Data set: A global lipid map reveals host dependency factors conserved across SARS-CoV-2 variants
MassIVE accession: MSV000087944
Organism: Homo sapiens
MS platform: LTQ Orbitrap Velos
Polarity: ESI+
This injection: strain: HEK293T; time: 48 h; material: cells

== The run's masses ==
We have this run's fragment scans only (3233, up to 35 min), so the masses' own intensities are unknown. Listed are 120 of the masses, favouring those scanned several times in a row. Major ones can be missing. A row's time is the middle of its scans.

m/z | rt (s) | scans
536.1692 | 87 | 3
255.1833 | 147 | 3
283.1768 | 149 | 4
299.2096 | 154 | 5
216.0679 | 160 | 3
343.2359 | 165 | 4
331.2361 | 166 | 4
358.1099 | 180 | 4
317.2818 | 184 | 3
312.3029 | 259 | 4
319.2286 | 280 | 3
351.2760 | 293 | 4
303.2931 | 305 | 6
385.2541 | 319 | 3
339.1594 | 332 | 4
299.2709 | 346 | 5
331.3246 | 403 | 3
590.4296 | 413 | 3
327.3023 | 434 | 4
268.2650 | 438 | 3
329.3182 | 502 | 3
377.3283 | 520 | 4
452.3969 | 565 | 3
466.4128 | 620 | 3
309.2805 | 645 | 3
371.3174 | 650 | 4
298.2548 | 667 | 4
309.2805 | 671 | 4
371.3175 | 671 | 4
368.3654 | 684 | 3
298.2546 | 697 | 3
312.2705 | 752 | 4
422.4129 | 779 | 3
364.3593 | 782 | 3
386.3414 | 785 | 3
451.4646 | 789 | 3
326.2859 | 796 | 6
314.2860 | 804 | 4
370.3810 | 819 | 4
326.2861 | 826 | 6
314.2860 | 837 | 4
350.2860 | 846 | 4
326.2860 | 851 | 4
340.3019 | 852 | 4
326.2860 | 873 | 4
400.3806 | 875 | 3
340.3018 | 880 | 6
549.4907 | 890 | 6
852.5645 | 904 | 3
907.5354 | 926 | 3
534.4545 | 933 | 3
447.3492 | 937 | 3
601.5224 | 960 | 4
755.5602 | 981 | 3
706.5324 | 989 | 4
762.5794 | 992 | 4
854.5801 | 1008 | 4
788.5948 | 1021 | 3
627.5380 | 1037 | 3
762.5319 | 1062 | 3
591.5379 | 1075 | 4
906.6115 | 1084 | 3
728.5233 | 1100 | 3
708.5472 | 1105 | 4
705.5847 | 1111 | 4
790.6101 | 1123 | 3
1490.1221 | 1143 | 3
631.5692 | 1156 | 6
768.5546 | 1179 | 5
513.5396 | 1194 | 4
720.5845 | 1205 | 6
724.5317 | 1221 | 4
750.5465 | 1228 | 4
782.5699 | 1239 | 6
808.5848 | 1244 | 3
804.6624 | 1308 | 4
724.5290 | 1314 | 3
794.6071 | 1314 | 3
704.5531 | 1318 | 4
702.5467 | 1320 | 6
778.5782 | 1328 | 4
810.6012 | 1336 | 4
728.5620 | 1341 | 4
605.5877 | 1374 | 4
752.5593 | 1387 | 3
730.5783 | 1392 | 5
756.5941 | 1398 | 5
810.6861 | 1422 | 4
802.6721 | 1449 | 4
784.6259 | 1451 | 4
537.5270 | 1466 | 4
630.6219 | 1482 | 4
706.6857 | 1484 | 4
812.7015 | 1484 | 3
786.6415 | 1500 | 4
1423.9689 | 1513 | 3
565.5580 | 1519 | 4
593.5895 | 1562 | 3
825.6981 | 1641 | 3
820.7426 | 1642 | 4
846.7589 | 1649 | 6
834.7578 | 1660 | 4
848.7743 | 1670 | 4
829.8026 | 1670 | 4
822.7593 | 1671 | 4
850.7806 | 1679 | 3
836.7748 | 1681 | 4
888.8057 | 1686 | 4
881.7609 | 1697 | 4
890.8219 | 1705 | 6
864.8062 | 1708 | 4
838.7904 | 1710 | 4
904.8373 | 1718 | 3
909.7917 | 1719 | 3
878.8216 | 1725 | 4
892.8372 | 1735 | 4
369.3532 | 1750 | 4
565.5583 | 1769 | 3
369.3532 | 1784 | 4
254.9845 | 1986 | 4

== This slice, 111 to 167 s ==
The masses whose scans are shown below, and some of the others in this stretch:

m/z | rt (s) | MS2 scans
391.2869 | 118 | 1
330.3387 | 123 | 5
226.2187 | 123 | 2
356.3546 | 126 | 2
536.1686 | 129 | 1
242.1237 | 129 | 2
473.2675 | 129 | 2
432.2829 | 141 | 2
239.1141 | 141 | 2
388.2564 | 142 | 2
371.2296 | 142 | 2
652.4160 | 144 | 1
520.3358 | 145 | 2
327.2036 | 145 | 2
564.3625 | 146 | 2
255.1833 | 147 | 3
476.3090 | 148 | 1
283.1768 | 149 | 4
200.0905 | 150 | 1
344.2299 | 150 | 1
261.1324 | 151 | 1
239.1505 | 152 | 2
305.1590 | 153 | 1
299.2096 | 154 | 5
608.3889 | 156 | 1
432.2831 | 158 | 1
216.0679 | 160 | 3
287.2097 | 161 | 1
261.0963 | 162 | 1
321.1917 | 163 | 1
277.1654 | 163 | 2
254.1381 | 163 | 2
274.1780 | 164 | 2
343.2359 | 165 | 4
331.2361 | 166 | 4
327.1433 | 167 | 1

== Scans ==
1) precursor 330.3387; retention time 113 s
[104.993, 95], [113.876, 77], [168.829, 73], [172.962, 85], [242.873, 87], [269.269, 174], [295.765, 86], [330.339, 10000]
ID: Ion formula probably C20H44NO2+.

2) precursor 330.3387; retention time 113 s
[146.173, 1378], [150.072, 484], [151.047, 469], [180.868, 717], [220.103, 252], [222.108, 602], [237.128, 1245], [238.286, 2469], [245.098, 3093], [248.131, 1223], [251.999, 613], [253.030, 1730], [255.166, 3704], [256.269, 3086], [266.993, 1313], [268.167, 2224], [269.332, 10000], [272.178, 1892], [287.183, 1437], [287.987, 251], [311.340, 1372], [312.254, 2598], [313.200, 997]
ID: Ion formula probably C20H44NO2+. Some main peaks are unassigned, so the spectrum may be mixed.

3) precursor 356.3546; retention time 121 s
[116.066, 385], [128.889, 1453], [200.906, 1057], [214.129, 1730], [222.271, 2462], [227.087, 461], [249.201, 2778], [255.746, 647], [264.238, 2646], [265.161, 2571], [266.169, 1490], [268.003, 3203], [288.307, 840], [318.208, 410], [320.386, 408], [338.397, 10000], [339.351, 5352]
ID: Ion formula probably C22H46NO2+. Some main peaks are unassigned, so the spectrum may be mixed.

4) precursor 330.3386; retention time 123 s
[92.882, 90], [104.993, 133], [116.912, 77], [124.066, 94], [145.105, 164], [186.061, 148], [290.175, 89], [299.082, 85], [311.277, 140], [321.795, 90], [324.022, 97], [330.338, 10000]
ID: Ion formula probably C20H44NO2+.

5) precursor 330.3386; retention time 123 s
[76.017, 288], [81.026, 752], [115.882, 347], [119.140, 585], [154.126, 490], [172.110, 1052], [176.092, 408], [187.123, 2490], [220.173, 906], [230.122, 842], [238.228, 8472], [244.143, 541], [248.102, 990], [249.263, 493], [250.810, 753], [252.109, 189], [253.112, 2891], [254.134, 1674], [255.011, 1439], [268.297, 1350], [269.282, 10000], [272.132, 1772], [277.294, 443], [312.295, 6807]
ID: Ion formula probably C20H44NO2+. Some main peaks are unassigned, so the spectrum may be mixed.

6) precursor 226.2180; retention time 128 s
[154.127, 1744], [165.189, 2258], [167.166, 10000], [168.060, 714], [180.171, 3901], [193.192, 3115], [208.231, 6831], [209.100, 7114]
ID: Ion formula probably C14H28NO+. This ion alone may not settle the call. Some main peaks are unassigned, so the spectrum may be mixed.

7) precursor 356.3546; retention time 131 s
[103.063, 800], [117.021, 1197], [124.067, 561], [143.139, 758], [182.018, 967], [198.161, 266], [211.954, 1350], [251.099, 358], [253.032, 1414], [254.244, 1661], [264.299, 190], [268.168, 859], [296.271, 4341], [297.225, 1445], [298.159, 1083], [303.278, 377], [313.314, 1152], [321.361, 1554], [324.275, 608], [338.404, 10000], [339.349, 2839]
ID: Ion formula probably C22H46NO2+. Some main peaks are unassigned, so the spectrum may be mixed.

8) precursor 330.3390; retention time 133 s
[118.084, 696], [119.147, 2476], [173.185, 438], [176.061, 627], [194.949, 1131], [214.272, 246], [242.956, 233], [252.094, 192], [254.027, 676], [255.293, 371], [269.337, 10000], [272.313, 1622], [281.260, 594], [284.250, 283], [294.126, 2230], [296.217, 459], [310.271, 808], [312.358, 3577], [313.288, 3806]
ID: Ion formula probably C20H44NO2+. A better scan would help confirm this. Some main peaks are unassigned, so the spectrum may be mixed.

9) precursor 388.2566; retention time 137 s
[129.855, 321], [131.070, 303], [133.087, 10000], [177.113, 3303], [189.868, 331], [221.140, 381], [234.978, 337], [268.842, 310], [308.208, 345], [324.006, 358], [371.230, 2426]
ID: C16H34O9, seen as [M+NH4]+; assigned to Octaethylene glycol, OCCOCCOCCOCCOCCOCCOCCOCCO.
Ranked candidates for C16H34O9 [M+NH4]+:
  Octaethylene glycol, OCCOCCOCCOCCOCCOCCOCCOCCO, p=90%
  not listed, p=10%
Peaks:
  133.087 C6H13O3+
  177.113 C8H17O4+
  371.230 C16H35O9+ (loss of NH3)

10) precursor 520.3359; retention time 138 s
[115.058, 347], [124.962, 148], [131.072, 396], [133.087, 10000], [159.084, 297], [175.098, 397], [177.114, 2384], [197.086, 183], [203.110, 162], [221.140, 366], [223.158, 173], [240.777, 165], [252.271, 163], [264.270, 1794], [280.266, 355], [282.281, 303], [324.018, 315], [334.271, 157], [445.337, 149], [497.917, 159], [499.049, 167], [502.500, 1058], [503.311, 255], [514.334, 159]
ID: Likely undecaethylene glycol, OCCOCCOCCOCCOCCOCCOCCOCCOCCOCCOCCO (C22H46O12, [M+NH4]+).
Ranked candidates for C22H46O12 [M+NH4]+:
  undecaethylene glycol, OCCOCCOCCOCCOCCOCCOCCOCCOCCOCCOCCO, p=79%
  not listed, p=21%
Peaks:
  133.087 C6H13O3+
  177.114 C8H17O4+
  264.270 C18H34N+

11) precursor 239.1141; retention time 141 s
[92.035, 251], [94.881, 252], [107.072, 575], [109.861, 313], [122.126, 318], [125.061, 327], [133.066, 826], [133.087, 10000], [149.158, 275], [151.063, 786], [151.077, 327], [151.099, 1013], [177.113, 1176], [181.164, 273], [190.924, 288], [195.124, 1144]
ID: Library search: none. Tentative formulas, best first: C9H19O7+ 0.47. Mass differences fit CO2 to 195.124. Fragments with one fitting formula: 151.099 C7H11N4+, 151.063 C6H7N4O+, 133.087 C6H13O3+. Commonly read as 133.087 (polyethylene glycol unit), though other structures fit.

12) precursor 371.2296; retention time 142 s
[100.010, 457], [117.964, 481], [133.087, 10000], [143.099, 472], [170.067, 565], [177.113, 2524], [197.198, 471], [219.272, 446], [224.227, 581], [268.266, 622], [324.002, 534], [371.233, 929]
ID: Appears at about the same time as scan 9, and the two masses fit one molecule, C16H34O9, as [M+NH4]+ there and [M+H]+ here. The ion is then C16H35O9+.
Peaks:
  133.087 C6H13O3+
  177.113 C8H17O4+ (loss of C8H18O5)
  371.233 C16H35O9+ precursor

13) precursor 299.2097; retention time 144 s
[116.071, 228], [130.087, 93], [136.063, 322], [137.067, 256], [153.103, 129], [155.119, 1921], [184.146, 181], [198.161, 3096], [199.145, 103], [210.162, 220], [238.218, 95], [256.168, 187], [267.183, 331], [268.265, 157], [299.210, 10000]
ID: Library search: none. Tentative formulas, best first: C14H27N4O3+ 0.43. Mass differences fit CH4O to 267.183. Fragments with one fitting formula: 155.119 C8H15N2O+, 116.071 C5H10NO2+.

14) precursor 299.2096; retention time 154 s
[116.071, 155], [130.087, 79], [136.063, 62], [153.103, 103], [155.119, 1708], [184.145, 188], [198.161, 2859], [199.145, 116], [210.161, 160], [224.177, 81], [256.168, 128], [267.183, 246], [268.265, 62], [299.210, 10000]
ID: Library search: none. Tentative formulas, best first: C14H27N4O3+ 0.70. The first would be C14H26N4O3 as [M+H]+. Assuming C14H27N4O3+: fragment formulas: 267.183 C13H23N4O2+, 210.161 C11H20N3O+, 199.145 C10H19N2O2+, 198.161 C10H20N3O+, 184.145 C9H18N3O+, 155.119 C8H15N2O+, 116.071 C5H10NO2+.

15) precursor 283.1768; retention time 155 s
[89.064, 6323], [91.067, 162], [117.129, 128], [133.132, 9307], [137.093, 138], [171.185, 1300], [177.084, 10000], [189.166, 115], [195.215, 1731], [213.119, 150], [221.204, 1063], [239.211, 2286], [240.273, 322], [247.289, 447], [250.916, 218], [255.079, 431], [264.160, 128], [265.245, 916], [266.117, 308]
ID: Ion formula probably C12H27O7+. A better scan would help confirm this. Some main peaks are unassigned, so the spectrum may be mixed.

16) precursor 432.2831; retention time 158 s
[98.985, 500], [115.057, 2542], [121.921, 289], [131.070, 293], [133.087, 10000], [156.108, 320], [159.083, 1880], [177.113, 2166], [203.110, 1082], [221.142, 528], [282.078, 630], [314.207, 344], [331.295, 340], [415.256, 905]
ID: Likely Nonaethylene glycol, OCCOCCOCCOCCOCCOCCOCCOCCOCCO (C18H38O10, [M+NH4]+).
Ranked candidates for C18H38O10 [M+NH4]+:
  Nonaethylene glycol, OCCOCCOCCOCCOCCOCCOCCOCCOCCO, p=78%
  not listed, p=22%
Peaks:
  133.087 C6H13O3+
  177.113 C8H17O4+
  415.256 C18H39O10+ (loss of NH3)

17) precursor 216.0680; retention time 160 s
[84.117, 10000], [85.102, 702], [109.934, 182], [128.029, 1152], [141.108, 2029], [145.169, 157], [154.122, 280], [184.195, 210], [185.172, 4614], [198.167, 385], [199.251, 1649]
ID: Ion formula probably C7H15NNaO3S+. A better scan would help confirm this. Some main peaks are unassigned, so the spectrum may be mixed.

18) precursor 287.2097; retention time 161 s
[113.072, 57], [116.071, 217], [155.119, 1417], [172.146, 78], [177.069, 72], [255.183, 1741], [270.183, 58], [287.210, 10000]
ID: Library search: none. Tentative formulas, best first: C13H27N4O3+ 0.75. The first would be C13H26N4O3 as [M+H]+. Assuming C13H27N4O3+: assigned product ions: 255.183 C12H23N4O2+, 172.146 C8H18N3O+, 155.119 C8H15N2O+, 116.071 C5H10NO2+. Mass differences fit CH4O to 255.183.

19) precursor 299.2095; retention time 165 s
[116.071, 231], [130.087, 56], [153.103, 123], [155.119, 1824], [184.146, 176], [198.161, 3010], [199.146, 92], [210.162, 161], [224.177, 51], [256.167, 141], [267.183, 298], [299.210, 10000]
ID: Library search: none. Tentative formulas, best first: C14H27N4O3+ 0.75. The first would be C14H26N4O3 as [M+H]+. Assuming C14H27N4O3+: fragments: 267.183 C13H23N4O2+, 256.167 C12H22N3O3+, 210.162 C11H20N3O+, 198.161 C10H20N3O+, 184.146 C9H18N3O+, 155.119 C8H15N2O+, 153.103 C8H13N2O+, 116.071 C5H10NO2+.

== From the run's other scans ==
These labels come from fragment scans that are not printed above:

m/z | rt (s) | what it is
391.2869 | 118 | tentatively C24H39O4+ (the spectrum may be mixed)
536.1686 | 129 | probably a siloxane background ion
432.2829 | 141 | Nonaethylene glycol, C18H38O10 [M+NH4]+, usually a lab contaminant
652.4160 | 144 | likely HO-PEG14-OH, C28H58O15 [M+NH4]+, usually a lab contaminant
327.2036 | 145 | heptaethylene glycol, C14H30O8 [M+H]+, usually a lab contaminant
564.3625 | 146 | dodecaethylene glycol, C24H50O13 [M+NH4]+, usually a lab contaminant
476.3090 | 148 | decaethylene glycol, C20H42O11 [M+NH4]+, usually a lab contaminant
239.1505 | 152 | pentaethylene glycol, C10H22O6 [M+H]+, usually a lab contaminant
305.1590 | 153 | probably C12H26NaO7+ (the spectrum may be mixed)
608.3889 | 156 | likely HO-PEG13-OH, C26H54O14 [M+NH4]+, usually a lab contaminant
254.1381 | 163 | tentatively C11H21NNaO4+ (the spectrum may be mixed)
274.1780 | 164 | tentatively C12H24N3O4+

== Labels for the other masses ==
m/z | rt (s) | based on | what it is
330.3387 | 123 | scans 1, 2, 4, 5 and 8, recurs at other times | tentatively C20H44NO2+ (perhaps background, or a peak's tail)
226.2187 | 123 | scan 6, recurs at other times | tentatively C14H28NO+ (the spectrum may be mixed) (perhaps background, or a peak's tail)
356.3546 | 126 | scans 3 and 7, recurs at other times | tentatively C22H46NO2+ (the spectrum may be mixed) (perhaps background, or a peak's tail)
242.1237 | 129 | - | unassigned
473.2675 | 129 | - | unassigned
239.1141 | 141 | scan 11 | unassigned
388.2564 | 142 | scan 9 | Octaethylene glycol, C16H34O9 [M+NH4]+, usually a lab contaminant
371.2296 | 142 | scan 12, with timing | probably [M+H]+ of the molecule that gives 388.2564 (Octaethylene glycol), usually a lab contaminant
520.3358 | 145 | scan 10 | likely undecaethylene glycol, C22H46O12 [M+NH4]+, usually a lab contaminant
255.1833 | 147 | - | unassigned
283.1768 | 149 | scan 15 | tentatively C12H27O7+ (the spectrum may be mixed)
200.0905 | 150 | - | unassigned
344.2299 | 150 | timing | probably [M+NH4]+ of the molecule that gives 327.2036 (heptaethylene glycol), usually a lab contaminant
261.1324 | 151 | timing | probably [M+Na]+ of the molecule that gives 239.1505 (pentaethylene glycol), usually a lab contaminant
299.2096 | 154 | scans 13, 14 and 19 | unassigned
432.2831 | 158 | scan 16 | likely Nonaethylene glycol, C18H38O10 [M+NH4]+, usually a lab contaminant
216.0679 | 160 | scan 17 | tentatively C7H15NNaO3S+ (the spectrum may be mixed)
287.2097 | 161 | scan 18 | unassigned
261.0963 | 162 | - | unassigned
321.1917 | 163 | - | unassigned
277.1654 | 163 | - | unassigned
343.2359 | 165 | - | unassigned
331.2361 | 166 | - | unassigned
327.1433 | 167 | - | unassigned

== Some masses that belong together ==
- At 142 s, 2 masses probably come from one molecule, Octaethylene glycol (C16H34O9), usually a lab contaminant: 388.2564 [M+NH4]+ and 371.2296 [M+H]+.
- At 145 s, 2 masses probably come from one molecule, heptaethylene glycol (C14H30O8), usually a lab contaminant: 327.2036 [M+H]+ and 344.2299 [M+NH4]+.
- At 152 s, 2 masses probably come from one molecule, pentaethylene glycol (C10H22O6), usually a lab contaminant: 239.1505 [M+H]+ and 261.1324 [M+Na]+.